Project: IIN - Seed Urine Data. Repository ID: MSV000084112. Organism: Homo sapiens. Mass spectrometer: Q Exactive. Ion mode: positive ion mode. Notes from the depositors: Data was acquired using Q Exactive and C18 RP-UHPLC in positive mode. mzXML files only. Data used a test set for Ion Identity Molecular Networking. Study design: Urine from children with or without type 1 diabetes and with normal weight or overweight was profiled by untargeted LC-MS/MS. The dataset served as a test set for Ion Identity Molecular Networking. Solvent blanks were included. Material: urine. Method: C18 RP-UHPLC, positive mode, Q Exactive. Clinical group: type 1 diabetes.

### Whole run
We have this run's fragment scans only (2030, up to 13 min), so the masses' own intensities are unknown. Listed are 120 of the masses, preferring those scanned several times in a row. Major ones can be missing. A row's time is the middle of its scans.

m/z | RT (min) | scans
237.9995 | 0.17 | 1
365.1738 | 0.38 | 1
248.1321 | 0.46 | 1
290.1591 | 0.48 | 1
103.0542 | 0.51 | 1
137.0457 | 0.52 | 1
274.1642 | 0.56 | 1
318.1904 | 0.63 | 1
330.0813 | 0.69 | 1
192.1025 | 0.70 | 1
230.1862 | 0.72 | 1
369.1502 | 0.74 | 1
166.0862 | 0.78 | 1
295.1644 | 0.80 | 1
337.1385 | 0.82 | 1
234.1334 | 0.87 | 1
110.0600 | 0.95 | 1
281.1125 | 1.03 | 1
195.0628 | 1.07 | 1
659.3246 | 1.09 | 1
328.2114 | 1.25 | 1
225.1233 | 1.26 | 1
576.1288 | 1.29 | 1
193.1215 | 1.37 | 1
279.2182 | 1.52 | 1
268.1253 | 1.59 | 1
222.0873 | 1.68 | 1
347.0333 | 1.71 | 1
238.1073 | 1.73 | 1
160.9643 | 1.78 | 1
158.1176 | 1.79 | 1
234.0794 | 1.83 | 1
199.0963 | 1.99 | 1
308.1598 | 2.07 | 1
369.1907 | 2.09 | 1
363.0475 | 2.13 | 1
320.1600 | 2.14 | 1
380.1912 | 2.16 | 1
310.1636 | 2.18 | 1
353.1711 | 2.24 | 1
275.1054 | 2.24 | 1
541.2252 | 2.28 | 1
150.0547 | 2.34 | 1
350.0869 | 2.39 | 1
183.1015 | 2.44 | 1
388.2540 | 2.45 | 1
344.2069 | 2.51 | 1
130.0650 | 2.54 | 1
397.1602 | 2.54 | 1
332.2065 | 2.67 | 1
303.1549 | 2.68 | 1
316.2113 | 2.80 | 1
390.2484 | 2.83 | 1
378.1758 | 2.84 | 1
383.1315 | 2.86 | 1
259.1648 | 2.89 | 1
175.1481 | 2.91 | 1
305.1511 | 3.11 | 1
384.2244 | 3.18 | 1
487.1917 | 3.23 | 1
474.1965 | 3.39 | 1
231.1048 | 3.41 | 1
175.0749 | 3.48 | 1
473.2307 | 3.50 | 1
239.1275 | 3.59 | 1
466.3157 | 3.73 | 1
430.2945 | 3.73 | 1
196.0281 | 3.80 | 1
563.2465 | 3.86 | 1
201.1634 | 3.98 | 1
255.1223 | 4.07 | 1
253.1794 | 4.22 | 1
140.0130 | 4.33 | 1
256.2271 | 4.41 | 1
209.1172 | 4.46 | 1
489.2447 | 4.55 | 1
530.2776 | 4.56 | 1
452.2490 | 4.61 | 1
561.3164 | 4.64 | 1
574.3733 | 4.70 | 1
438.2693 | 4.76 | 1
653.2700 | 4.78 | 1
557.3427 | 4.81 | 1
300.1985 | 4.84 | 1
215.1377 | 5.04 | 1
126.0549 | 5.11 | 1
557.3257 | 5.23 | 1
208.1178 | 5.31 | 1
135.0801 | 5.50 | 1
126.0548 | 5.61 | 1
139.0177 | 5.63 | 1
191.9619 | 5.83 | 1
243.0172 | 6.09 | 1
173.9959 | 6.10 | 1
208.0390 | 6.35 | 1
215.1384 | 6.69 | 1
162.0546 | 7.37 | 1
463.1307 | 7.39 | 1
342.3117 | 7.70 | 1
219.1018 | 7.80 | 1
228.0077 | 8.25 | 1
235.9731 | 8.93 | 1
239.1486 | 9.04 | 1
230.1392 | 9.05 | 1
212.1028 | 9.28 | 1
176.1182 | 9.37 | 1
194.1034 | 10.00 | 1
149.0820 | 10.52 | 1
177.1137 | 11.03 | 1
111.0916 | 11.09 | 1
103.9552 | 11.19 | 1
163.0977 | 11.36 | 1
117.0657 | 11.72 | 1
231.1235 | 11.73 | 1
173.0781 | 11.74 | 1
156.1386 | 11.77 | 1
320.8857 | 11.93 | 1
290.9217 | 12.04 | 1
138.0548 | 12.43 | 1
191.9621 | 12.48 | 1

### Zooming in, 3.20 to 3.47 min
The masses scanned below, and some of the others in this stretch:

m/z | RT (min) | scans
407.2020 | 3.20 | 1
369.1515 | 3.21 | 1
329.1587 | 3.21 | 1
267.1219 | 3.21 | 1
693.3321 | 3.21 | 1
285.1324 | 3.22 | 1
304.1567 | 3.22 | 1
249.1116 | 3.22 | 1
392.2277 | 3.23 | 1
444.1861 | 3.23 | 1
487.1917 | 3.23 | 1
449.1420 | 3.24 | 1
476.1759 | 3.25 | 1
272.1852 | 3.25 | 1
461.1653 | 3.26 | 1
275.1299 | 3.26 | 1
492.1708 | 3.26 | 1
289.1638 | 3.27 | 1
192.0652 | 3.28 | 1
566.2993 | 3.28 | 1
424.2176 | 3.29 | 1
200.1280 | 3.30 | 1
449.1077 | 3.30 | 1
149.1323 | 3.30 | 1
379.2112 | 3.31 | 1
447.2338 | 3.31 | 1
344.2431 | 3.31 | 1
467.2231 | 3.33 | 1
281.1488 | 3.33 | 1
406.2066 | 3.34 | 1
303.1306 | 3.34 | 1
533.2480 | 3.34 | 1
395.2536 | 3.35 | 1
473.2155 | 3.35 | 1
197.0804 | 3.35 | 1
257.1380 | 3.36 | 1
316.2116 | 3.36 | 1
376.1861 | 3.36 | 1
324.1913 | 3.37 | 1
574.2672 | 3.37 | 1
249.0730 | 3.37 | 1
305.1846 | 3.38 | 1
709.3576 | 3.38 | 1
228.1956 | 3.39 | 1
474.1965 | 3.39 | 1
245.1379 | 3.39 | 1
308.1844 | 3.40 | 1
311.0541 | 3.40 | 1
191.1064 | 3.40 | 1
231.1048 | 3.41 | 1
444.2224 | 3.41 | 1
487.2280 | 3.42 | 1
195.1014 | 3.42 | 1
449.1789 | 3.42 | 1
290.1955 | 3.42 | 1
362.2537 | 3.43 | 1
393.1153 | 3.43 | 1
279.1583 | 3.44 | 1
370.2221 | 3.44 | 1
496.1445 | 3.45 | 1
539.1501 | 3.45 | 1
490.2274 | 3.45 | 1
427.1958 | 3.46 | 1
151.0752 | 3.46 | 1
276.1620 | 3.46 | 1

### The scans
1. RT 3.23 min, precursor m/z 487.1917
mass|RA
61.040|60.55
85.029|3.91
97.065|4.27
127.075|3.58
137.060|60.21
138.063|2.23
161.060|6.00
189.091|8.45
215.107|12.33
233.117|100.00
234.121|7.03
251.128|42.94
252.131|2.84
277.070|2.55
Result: Ranked ion formulas (unconfirmed): C21H31N2O11+ 0.66. Assuming C21H31N2O11+: assigned product ions: 251.128 C14H19O4+, 233.117 C14H17O3+, 215.107 C14H15O2+, 189.091 C12H13O2+, 161.060 C10H9O2+, 137.060 C8H9O2+, 97.065 C6H9O+.

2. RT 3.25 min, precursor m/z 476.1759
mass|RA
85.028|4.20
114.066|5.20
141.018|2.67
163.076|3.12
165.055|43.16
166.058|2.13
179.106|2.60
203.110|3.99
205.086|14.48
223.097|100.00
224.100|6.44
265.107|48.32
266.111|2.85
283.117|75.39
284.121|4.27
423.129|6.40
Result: Likely formula C20H26O12 ([M+NH4]+, ion C20H30NO12+).
Assigned peaks:
  85.028 C4H5O2+
  165.055 C9H9O3+
  205.086 C12H13O3+
  223.097 C12H15O4+
  265.107 C14H17O5+
  283.117 C14H19O6+ (loss of C6H11NO6)
  423.129 C20H23O10+ (loss of 2 H2O + NH3)

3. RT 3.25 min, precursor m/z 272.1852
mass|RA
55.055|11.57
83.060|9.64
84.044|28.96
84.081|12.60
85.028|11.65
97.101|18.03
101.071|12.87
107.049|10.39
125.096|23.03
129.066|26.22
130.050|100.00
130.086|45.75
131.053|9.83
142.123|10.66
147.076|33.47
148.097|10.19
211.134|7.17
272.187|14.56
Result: Tentative composition C14H26NO4+.
Assigned peaks:
  55.055 C4H7+
  84.044 C4H6NO+ (loss of C10H20O3)
  84.081 C5H10N+ (loss of C9H16O4)
  85.028 C4H5O2+ (loss of C10H21NO2)
  97.101 C7H13+ (loss of C7H13NO4)
  107.049 C7H7O+
  125.096 C8H13O+ (loss of C6H13NO3)
  130.050 C5H8NO3+ (loss of C9H18O)
  130.086 C6H12NO2+ (loss of C8H14O2)
  142.123 C8H16NO+ (loss of C6H10O3)
  148.097 C6H14NO3+ (loss of C8H12O)
  272.187 C14H26NO4+ (precursor)

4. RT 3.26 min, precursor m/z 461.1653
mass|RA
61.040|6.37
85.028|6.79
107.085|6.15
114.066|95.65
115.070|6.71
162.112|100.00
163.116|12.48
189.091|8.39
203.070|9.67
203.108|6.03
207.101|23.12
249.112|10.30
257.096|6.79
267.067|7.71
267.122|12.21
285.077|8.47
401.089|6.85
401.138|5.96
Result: Tentative composition C20H29O12+.

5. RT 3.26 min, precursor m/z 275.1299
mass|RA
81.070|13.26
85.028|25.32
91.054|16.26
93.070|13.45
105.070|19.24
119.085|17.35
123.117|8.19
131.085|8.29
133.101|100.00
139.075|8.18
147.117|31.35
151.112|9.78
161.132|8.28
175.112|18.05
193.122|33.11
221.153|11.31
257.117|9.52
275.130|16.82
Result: Ranked ion formulas (unconfirmed): C13H23O4S+ 0.69. The first would be C13H22O4S as [M+H]+. Assuming C13H23O4S+: assigned product ions: 193.122 C12H17O2+, 175.112 C12H15O+, 161.132 C12H17+, 151.112 C10H15O+, 147.117 C11H15+, 139.075 C8H11O2+, 133.101 C10H13+, 131.085 C10H11+, 123.117 C9H15+, 119.085 C9H11+, 105.070 C8H9+, 93.070 C7H9+, 91.054 C7H7+, 85.028 C4H5O2+, 81.070 C6H9+.

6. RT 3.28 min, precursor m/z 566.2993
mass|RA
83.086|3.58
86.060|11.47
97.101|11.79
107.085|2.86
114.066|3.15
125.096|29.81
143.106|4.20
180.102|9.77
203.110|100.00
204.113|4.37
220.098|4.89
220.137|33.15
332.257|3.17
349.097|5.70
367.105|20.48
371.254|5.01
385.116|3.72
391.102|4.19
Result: Small ions: 125.096 C8H13O+, 97.101 C7H13+, 86.060 C4H8NO+.

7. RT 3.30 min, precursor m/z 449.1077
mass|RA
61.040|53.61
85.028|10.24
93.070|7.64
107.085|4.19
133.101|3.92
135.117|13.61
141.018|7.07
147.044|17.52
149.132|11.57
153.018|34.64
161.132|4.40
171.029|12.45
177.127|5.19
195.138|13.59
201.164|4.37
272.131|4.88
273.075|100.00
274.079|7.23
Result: Precursor loses C6H8O6 to 273.075. Small ions: 149.132 C11H17+, 135.117 C10H15+, 93.070 C7H9+, 85.028 C4H5O2+.

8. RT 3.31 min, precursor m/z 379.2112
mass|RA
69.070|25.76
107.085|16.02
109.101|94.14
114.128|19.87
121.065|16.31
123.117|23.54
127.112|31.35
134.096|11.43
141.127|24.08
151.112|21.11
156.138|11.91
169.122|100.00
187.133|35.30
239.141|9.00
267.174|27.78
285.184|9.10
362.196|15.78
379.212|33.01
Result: Likely formula C21H30O6 ([M+H]+, ion C21H31O6+).
Assigned peaks:
  69.070 C5H9+
  107.085 C8H11+
  109.101 C8H13+
  121.065 C8H9O+
  123.117 C9H15+
  127.112 C8H15O+
  141.127 C9H17O+
  151.112 C10H15O+
  169.122 C10H17O2+
  187.133 C10H19O3+ (loss of C11H12O3)
  267.174 C19H23O+
  285.184 C19H25O2+ (loss of C2H6O4)
  379.212 C21H31O6+ (precursor)

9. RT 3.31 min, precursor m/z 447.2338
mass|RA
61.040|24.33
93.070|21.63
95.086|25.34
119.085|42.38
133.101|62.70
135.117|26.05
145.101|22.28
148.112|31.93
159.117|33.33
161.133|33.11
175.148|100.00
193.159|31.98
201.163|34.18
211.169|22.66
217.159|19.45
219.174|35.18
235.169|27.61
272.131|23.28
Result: Tentative composition C20H35N2O9+. This ion alone may not settle the call.
Assigned peaks:
  93.070 C7H9+
  95.086 C7H11+
  119.085 C9H11+
  133.101 C10H13+
  135.117 C10H15+
  145.101 C11H13+
  148.112 C10H14N+
  159.117 C12H15+
  161.133 C12H17+
  175.148 C13H19+
  193.159 C13H21O+
  201.163 C15H21+
  211.169 C13H23O2+
  217.159 C15H21O+
  219.174 C15H23O+
  235.169 C15H23O2+

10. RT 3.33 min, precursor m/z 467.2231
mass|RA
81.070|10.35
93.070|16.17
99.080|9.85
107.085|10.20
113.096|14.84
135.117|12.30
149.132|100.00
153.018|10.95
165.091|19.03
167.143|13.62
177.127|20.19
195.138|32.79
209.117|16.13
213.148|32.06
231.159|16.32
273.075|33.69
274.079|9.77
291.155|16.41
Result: Tentative composition C19H35N2O11+.
Assigned peaks:
  81.070 C6H9+
  93.070 C7H9+
  99.080 C6H11O+
  107.085 C8H11+
  113.096 C7H13O+
  135.117 C10H15+
  149.132 C11H17+
  153.018 C7H5O4+
  165.091 C10H13O2+
  167.143 C11H19O+
  177.127 C12H17O+
  195.138 C12H19O2+
  209.117 C12H17O3+
  213.148 C12H21O3+
  231.159 C12H23O4+
  291.155 C12H23N2O6+ (loss of C7H12O5)

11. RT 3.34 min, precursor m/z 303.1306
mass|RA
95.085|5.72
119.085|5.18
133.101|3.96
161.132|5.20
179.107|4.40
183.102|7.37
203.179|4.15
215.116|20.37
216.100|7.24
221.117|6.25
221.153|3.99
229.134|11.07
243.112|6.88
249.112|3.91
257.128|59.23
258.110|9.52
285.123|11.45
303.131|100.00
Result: Tentative composition C14H20N2NaO4+. This ion alone may not settle the call.

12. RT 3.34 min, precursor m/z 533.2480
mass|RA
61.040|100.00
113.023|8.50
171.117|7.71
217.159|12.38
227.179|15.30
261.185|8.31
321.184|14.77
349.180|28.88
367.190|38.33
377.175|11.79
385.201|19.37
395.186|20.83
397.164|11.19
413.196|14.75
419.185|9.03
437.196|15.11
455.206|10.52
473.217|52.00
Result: Tentative composition C27H37N2O9+.
Assigned peaks:
  113.023 C5H5O3+
  171.117 C13H15+
  217.159 C15H21O+
  227.179 C17H23+
  261.185 C17H25O2+
  321.184 C22H25O2+
  349.180 C23H25O3+ (loss of C4H12N2O6)
  367.190 C23H27O4+ (loss of C4H10N2O5)
  377.175 C24H25O4+
  385.201 C23H29O5+ (loss of C4H8N2O4)
  395.186 C24H27O5+ (loss of C3H10N2O4)
  397.164 C23H25O6+ (loss of C4H12N2O3)
  413.196 C24H29O6+ (loss of C3H8N2O3)
  419.185 C26H27O5+
  437.196 C26H29O6+
  455.206 C26H31O7+ (loss of CH6N2O2)
  473.217 C26H33O8+ (loss of CH4N2O)

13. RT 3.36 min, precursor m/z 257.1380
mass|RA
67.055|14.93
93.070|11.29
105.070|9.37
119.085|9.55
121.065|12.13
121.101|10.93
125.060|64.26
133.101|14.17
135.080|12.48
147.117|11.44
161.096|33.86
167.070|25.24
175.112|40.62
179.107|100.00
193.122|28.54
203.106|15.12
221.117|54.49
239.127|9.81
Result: Composition C13H21O5+; not identified further.
Assigned peaks:
  67.055 C5H7+ (loss of C8H14O5)
  93.070 C7H9+ (loss of C6H12O5)
  105.070 C8H9+ (loss of C5H12O5)
  119.085 C9H11+ (loss of C4H10O5)
  121.065 C8H9O+ (loss of C5H12O4)
  121.101 C9H13+ (loss of C4H8O5)
  125.060 C7H9O2+ (loss of C6H12O3)
  133.101 C10H13+ (loss of C3H8O5)
  135.080 C9H11O+ (loss of C4H10O4)
  147.117 C11H15+ (loss of C2H6O5)
  161.096 C11H13O+
  167.070 C9H11O3+ (loss of C4H10O2)
  175.112 C12H15O+
  179.107 C11H15O2+ (loss of C2H6O3)
  193.122 C12H17O2+ (loss of CH2O2 + H2O)
  203.106 C13H15O2+ (loss of 3 H2O)
  221.117 C13H17O3+ (loss of 2 H2O)
  239.127 C13H19O4+ (loss of H2O)

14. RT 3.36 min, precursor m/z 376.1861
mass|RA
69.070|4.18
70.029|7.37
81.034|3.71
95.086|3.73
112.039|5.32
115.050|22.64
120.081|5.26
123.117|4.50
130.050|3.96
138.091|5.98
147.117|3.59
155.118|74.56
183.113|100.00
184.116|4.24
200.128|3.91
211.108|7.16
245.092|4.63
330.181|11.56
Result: Composition C19H26N3O5+; not identified further.
Assigned peaks:
  69.070 C5H9+
  70.029 C3H4NO+
  112.039 C5H6NO2+
  115.050 C4H7N2O2+
  120.081 C8H10N+
  123.117 C9H15+
  138.091 C8H12NO+
  155.118 C8H15N2O+
  183.113 C9H15N2O2+ (loss of C10H11NO3)
  211.108 C10H15N2O3+ (loss of C9H11NO2)
  245.092 C13H13N2O3+ (loss of C6H13NO2)
  330.181 C18H24N3O3+ (loss of CH2O2)

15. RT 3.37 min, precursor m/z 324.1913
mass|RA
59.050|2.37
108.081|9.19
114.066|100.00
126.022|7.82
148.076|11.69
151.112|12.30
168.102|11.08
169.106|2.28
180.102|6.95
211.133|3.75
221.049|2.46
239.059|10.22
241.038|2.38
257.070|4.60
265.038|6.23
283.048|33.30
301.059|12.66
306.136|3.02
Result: Small ions: 151.112 C10H15O+, 114.066 C4H8N3O+, 108.081 C7H10N+.

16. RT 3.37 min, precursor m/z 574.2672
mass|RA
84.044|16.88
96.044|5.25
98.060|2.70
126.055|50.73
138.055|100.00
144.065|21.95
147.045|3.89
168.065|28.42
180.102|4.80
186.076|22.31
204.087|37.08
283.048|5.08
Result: Tentative composition C27H44NO10S+.
Assigned peaks:
  84.044 C4H6NO+
  96.044 C5H6NO+
  126.055 C6H8NO2+
  138.055 C7H8NO2+
  144.065 C6H10NO3+
  168.065 C8H10NO3+
  180.102 C10H14NO2+
  186.076 C8H12NO4+
  204.087 C8H14NO5+
  283.048 C9H15O8S+

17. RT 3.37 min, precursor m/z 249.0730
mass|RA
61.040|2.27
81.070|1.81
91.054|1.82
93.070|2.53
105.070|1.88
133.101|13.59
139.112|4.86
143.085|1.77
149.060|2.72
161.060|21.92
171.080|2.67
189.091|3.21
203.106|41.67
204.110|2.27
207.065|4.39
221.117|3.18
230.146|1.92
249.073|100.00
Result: Tentative composition C11H14NaO5+. This ion alone may not settle the call.

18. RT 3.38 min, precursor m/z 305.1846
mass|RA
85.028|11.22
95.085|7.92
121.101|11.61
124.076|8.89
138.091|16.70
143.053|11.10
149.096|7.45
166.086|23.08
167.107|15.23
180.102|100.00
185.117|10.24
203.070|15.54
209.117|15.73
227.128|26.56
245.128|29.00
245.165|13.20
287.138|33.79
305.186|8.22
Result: Tentative composition C17H25N2O3+. A better scan would help confirm this.
Assigned peaks:
  85.028 C4H5O2+
  95.085 C7H11+
  121.101 C9H13+ (loss of C8H12N2O3)
  124.076 C7H10NO+ (loss of C10H15NO2)
  138.091 C8H12NO+ (loss of C9H13NO2)
  149.096 C10H13O+ (loss of C7H12N2O2)
  166.086 C9H12NO2+ (loss of C8H13NO)
  167.107 C10H15O2+ (loss of C7H10N2O)
  180.102 C10H14NO2+ (loss of C7H11NO)
  185.117 C10H17O3+ (loss of C7H8N2)
  203.070 C12H11O3+ (loss of C5H14N2)
  209.117 C12H17O3+ (loss of C5H8N2)
  245.128 C14H17N2O2+ (loss of C3H8O)
  245.165 C15H21N2O+ (loss of C2H4O2)
  305.186 C17H25N2O3+ (precursor)

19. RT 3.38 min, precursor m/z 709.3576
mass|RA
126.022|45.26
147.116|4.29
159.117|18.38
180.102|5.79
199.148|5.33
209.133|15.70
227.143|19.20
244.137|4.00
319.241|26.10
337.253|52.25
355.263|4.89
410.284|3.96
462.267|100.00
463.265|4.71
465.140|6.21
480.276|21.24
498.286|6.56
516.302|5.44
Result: Tentative composition C32H57N2O13S+.
Assigned peaks:
  126.022 C2H8NO3S+
  147.116 C11H15+
  159.117 C12H15+
  180.102 C10H14NO2+
  199.148 C15H19+
  209.133 C16H17+
  227.143 C16H19O+
  355.263 C24H35O2+
  463.265 C21H39N2O9+
  516.302 C22H46NO12+ (loss of C10H11NOS)

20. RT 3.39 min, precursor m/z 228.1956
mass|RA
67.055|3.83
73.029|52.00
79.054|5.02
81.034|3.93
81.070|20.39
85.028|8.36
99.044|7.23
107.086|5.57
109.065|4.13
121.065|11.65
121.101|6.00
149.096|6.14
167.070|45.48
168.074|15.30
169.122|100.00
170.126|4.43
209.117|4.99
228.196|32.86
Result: Likely formula C13H26NO2 ([M]+, ion C13H26NO2+). Class: Organonitrogen compounds.
Assigned peaks:
  73.029 C3H5O2+ (loss of C10H21N)
  79.054 C6H7+
  81.070 C6H9+ (loss of C7H17NO2)
  85.028 C4H5O2+ (loss of C9H21N)
  99.044 C5H7O2+ (loss of C8H19N)
  107.086 C8H11+
  109.065 C7H9O+
  121.065 C8H9O+
  121.101 C9H13+
  169.122 C10H17O2+ (loss of C3H9N)
  228.196 C13H26NO2+ (precursor)

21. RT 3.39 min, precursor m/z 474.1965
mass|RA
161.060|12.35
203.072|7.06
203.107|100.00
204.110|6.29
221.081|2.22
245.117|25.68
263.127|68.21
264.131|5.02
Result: Likely formula C21H28O11 ([M+NH4]+, ion C21H32NO11+).
Assigned peaks:
  161.060 C10H9O2+
  203.107 C13H15O2+
  245.117 C15H17O3+
  263.127 C15H19O4+

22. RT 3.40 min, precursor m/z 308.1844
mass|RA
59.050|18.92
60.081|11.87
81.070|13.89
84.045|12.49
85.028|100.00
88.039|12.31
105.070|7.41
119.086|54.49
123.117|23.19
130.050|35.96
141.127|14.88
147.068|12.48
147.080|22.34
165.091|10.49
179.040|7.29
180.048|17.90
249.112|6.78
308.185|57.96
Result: Likely formula C17H25NO4 ([M+H]+, ion C17H26NO4+).
Assigned peaks:
  59.050 C3H7O+
  60.081 C3H10N+
  81.070 C6H9+
  84.045 C4H6NO+
  85.028 C4H5O2+
  88.039 C3H6NO2+
  105.070 C8H9+
  119.086 C9H11+ (loss of C8H15NO4)
  123.117 C9H15+ (loss of C8H11NO4)
  130.050 C5H8NO3+ (loss of C12H18O)
  141.127 C9H17O+ (loss of C8H9NO3)
  147.068 C9H9NO+•
  147.080 C10H11O+ (loss of C7H15NO3)
  165.091 C10H13O2+ (loss of C7H13NO2)
  249.112 C14H17O4+ (loss of C3H9N)
  308.185 C17H26NO4+ (precursor)

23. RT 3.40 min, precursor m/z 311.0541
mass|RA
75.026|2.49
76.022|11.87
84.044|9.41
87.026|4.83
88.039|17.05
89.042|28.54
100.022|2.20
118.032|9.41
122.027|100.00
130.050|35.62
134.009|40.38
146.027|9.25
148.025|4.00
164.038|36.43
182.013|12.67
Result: Tentatively CSCCCNC(=S)SCC(NC(C)=O)C(=O)O (C10H18N2O3S3, [M+H]+). Class: Carboxylic acids and derivatives.
Assigned peaks:
  76.022 C2H6NS+
  84.044 C4H6NO+
  87.026 C4H7S+
  88.039 C3H6NO2+
  89.042 C4H9S+
  118.032 C4H8NOS+ (loss of C6H11NO2S2)
  122.027 C3H8NO2S+ (loss of C7H11NOS2)
  130.050 C5H8NO3+ (loss of C5H11NS3)
  134.009 C4H8NS2+ (loss of C6H11NO3S)
  146.027 C5H8NO2S+ (loss of C5H11NOS2)
  148.025 C5H10NS2+ (loss of C5H9NO3S)
  164.038 C5H10NO3S+ (loss of C5H9NS2)
  182.013 C5H12NS3+ (loss of C5H7NO3)
Candidates for C10H18N2O3S3 [M+H]+, with the chance of each:
  0.64 CSCCCNC(=S)SCC(NC(C)=O)C(=O)O
  0.36 none of these

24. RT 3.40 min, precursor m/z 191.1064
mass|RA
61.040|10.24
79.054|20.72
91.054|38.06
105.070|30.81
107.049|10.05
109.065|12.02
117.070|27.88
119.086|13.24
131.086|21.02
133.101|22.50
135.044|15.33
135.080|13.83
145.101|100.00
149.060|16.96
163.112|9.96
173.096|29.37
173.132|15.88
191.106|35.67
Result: [M+H]+ of C12H14O2; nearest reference CCC=Cc1oc(O)c2c1CCC=C2, or a close isomer.
Assigned peaks:
  79.054 C6H7+ (loss of C6H8O2)
  91.054 C7H7+ (loss of C5H8O2)
  105.070 C8H9+ (loss of C4H6O2)
  107.049 C7H7O+ (loss of C5H8O)
  117.070 C9H9+ (loss of C3H6O2)
  119.086 C9H11+ (loss of C3H4O2)
  131.086 C10H11+ (loss of C2H4O2)
  135.044 C8H7O2+ (loss of C4H8)
  145.101 C11H13+ (loss of CH2O2)
  149.060 C9H9O2+ (loss of C3H6)
  163.112 C11H15O+ (loss of CO)
  173.096 C12H13O+ (loss of H2O)
  191.106 C12H15O2+ (precursor)

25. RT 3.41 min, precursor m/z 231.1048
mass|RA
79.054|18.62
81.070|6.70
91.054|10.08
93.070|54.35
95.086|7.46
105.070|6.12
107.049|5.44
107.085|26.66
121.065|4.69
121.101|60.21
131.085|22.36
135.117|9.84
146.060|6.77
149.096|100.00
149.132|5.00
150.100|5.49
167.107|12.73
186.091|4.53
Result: Likely formula C11H18O3S ([M+H]+, ion C11H19O3S+).
Assigned peaks:
  79.054 C6H7+ (loss of C5H12O3S)
  81.070 C6H9+ (loss of C5H10O3S)
  91.054 C7H7+
  93.070 C7H9+ (loss of C4H10O3S)
  95.086 C7H11+ (loss of C4H8O3S)
  105.070 C8H9+
  107.049 C7H7O+
  107.085 C8H11+ (loss of C3H8O3S)
  121.065 C8H9O+
  121.101 C9H13+ (loss of C2H6O3S)
  131.085 C10H11+
  135.117 C10H15+ (loss of CH4O3S)
  149.096 C10H13O+
  149.132 C11H17+ (loss of H2O3S)
  167.107 C10H15O2+ (loss of CH4OS)

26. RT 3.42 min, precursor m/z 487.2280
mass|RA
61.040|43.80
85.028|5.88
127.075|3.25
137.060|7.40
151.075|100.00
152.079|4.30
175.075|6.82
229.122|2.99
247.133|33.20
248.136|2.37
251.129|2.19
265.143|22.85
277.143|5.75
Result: Ranked ion formulas (unconfirmed): C22H35N2O10+ 0.39. Small ions: 85.028 C4H5O2+.

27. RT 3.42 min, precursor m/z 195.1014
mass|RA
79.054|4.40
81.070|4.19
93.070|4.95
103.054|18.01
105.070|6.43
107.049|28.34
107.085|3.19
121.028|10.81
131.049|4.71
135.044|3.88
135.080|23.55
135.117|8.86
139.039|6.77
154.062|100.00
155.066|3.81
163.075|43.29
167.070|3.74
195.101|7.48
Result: 4-Allyl-2,6-dimethoxyphenol, C11H14O3, [M+H]+, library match (level 2). SMILES C=CCc1cc(OC)c(O)c(OC)c1.
Assigned peaks:
  79.054 C6H7+ (loss of C5H8O3)
  103.054 C8H7+ (loss of C3H8O3)
  105.070 C8H9+ (loss of C3H6O3)
  107.049 C7H7O+ hydroxybenzyl
  131.049 C9H7O+
  135.044 C8H7O2+ (loss of C3H8O)
  135.080 C9H11O+ (loss of C2H4O2)
  139.039 C7H7O3+ (loss of C4H8)
  154.062 C8H10O3+•
  163.075 C10H11O2+ (loss of CH4O)
  167.070 C9H11O3+ (loss of C2H4)
  195.101 C11H15O3+ (precursor)

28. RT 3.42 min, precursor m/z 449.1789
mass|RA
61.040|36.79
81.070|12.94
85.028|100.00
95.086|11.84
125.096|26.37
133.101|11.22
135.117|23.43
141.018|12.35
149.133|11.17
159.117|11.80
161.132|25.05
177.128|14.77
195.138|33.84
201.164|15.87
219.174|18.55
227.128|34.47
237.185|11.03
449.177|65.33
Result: Likely formula C21H30O9 ([M+Na]+, ion C21H30NaO9+). This ion alone may not settle the call.
Assigned peaks:
  81.070 C6H9+
  85.028 C4H5O2+
  95.086 C7H11+
  125.096 C8H13O+
  133.101 C10H13+
  135.117 C10H15+
  141.018 C6H5O4+
  149.133 C11H17+
  159.117 C12H15+
  161.132 C12H17+
  177.128 C12H17O+
  195.138 C12H19O2+
  201.164 C15H21+
  219.174 C15H23O+
  227.128 C12H19O4+
  237.185 C15H25O2+
  449.177 C21H30NaO9+ (precursor)

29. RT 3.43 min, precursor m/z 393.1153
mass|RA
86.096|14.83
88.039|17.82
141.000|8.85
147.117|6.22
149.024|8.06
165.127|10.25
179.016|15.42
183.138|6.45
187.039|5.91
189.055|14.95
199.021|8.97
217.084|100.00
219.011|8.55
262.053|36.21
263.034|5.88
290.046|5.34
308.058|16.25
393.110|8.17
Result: Precursor loses C6H8O6 to 217.084. Small ions: 165.127 C11H17O+, 147.117 C11H15+, 88.039 C3H6NO2+, 86.096 C5H12N+.

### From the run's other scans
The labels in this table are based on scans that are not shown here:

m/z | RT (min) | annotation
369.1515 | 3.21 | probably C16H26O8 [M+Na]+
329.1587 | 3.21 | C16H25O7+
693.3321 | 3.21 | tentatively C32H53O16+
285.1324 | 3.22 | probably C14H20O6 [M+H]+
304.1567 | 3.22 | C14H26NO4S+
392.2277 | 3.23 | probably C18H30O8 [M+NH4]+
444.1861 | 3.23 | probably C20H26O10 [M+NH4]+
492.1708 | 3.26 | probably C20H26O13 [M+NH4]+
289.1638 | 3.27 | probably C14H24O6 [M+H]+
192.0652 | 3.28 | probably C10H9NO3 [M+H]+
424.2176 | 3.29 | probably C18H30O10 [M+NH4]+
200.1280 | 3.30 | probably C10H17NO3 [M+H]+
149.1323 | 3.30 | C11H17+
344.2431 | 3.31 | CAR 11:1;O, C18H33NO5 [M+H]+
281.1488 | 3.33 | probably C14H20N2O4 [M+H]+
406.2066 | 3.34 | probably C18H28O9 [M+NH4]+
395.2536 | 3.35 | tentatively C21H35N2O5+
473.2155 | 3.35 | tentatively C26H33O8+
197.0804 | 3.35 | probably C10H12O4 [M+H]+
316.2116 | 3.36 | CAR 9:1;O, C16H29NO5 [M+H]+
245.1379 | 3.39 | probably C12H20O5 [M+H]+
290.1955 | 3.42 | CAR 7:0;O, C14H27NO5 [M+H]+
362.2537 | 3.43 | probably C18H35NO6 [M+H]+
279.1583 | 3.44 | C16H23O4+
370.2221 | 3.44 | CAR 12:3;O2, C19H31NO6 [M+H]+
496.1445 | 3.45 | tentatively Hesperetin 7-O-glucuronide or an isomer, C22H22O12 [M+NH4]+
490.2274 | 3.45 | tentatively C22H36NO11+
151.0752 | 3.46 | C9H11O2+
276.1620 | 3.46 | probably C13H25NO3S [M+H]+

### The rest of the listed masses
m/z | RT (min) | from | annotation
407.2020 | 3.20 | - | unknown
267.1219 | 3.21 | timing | probably [M+H-H2O]+ of the molecule that gives 285.1324 (C14H20O6)
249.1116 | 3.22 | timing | probably [M+H-2H2O]+ of the molecule that gives 285.1324 (C14H20O6)
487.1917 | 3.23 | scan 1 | unknown
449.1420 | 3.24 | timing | probably [M+Na]+ of the molecule that gives 444.1861 (C20H26O10)
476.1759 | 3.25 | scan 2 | probably C20H26O12 [M+NH4]+
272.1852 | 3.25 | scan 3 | tentatively C14H26NO4+
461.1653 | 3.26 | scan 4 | tentatively C20H29O12+
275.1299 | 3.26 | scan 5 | unknown
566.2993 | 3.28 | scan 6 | unknown
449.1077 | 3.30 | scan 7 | unknown
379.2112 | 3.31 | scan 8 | probably C21H30O6 [M+H]+
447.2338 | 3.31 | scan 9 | tentatively C20H35N2O9+
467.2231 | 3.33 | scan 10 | tentatively C19H35N2O11+
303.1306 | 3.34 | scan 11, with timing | probably [M+Na]+ of the molecule that gives 281.1488 (C14H20N2O4)
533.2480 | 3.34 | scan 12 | tentatively C27H37N2O9+
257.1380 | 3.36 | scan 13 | C13H21O5+
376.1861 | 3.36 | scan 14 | C19H26N3O5+
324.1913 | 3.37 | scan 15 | unknown
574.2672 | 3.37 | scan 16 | tentatively C27H44NO10S+
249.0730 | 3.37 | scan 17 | tentatively C11H14NaO5+
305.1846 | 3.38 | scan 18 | tentatively C17H25N2O3+
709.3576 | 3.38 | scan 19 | tentatively C32H57N2O13S+
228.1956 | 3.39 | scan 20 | probably C13H26NO2 [M]+
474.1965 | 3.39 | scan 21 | probably C21H28O11 [M+NH4]+
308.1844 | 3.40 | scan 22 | probably C17H25NO4 [M+H]+
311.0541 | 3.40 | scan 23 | tentatively CSCCCNC(=S)SCC(NC(C)=O)C(=O)O, C10H18N2O3S3 [M+H]+
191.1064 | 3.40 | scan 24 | tentatively CCC=Cc1oc(O)c2c1CCC=C2 or an isomer, C12H14O2 [M+H]+
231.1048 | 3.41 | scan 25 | probably C11H18O3S [M+H]+
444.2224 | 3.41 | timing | probably [M+NH4]+ of the molecule that gives 449.1789 (C21H30O9)
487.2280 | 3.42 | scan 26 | unknown
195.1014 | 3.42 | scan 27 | putatively 4-Allyl-2,6-dimethoxyphenol, C11H14O3 [M+H]+
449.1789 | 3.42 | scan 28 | probably C21H30O9 [M+Na]+
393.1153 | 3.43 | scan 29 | unknown
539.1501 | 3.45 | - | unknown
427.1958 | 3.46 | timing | probably [M+H]+ of the molecule that gives 449.1789 (C21H30O9)

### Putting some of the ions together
- At 3.22 min, 3 masses probably come from one molecule, C14H20O6: 285.1324 [M+H]+, 267.1219 [M+H-H2O]+ and 249.1116 [M+H-2H2O]+.
- At 3.23 min, 2 masses probably come from one molecule, C20H26O10: 444.1861 [M+NH4]+ and 449.1420 [M+Na]+.
- At 3.33 min, 2 masses probably come from one molecule, C14H20N2O4: 281.1488 [M+H]+ and 303.1306 [M+Na]+.
- At 3.42 min, 3 masses probably come from one molecule, C21H30O9: 449.1789 [M+Na]+, 427.1958 [M+H]+ and 444.2224 [M+NH4]+.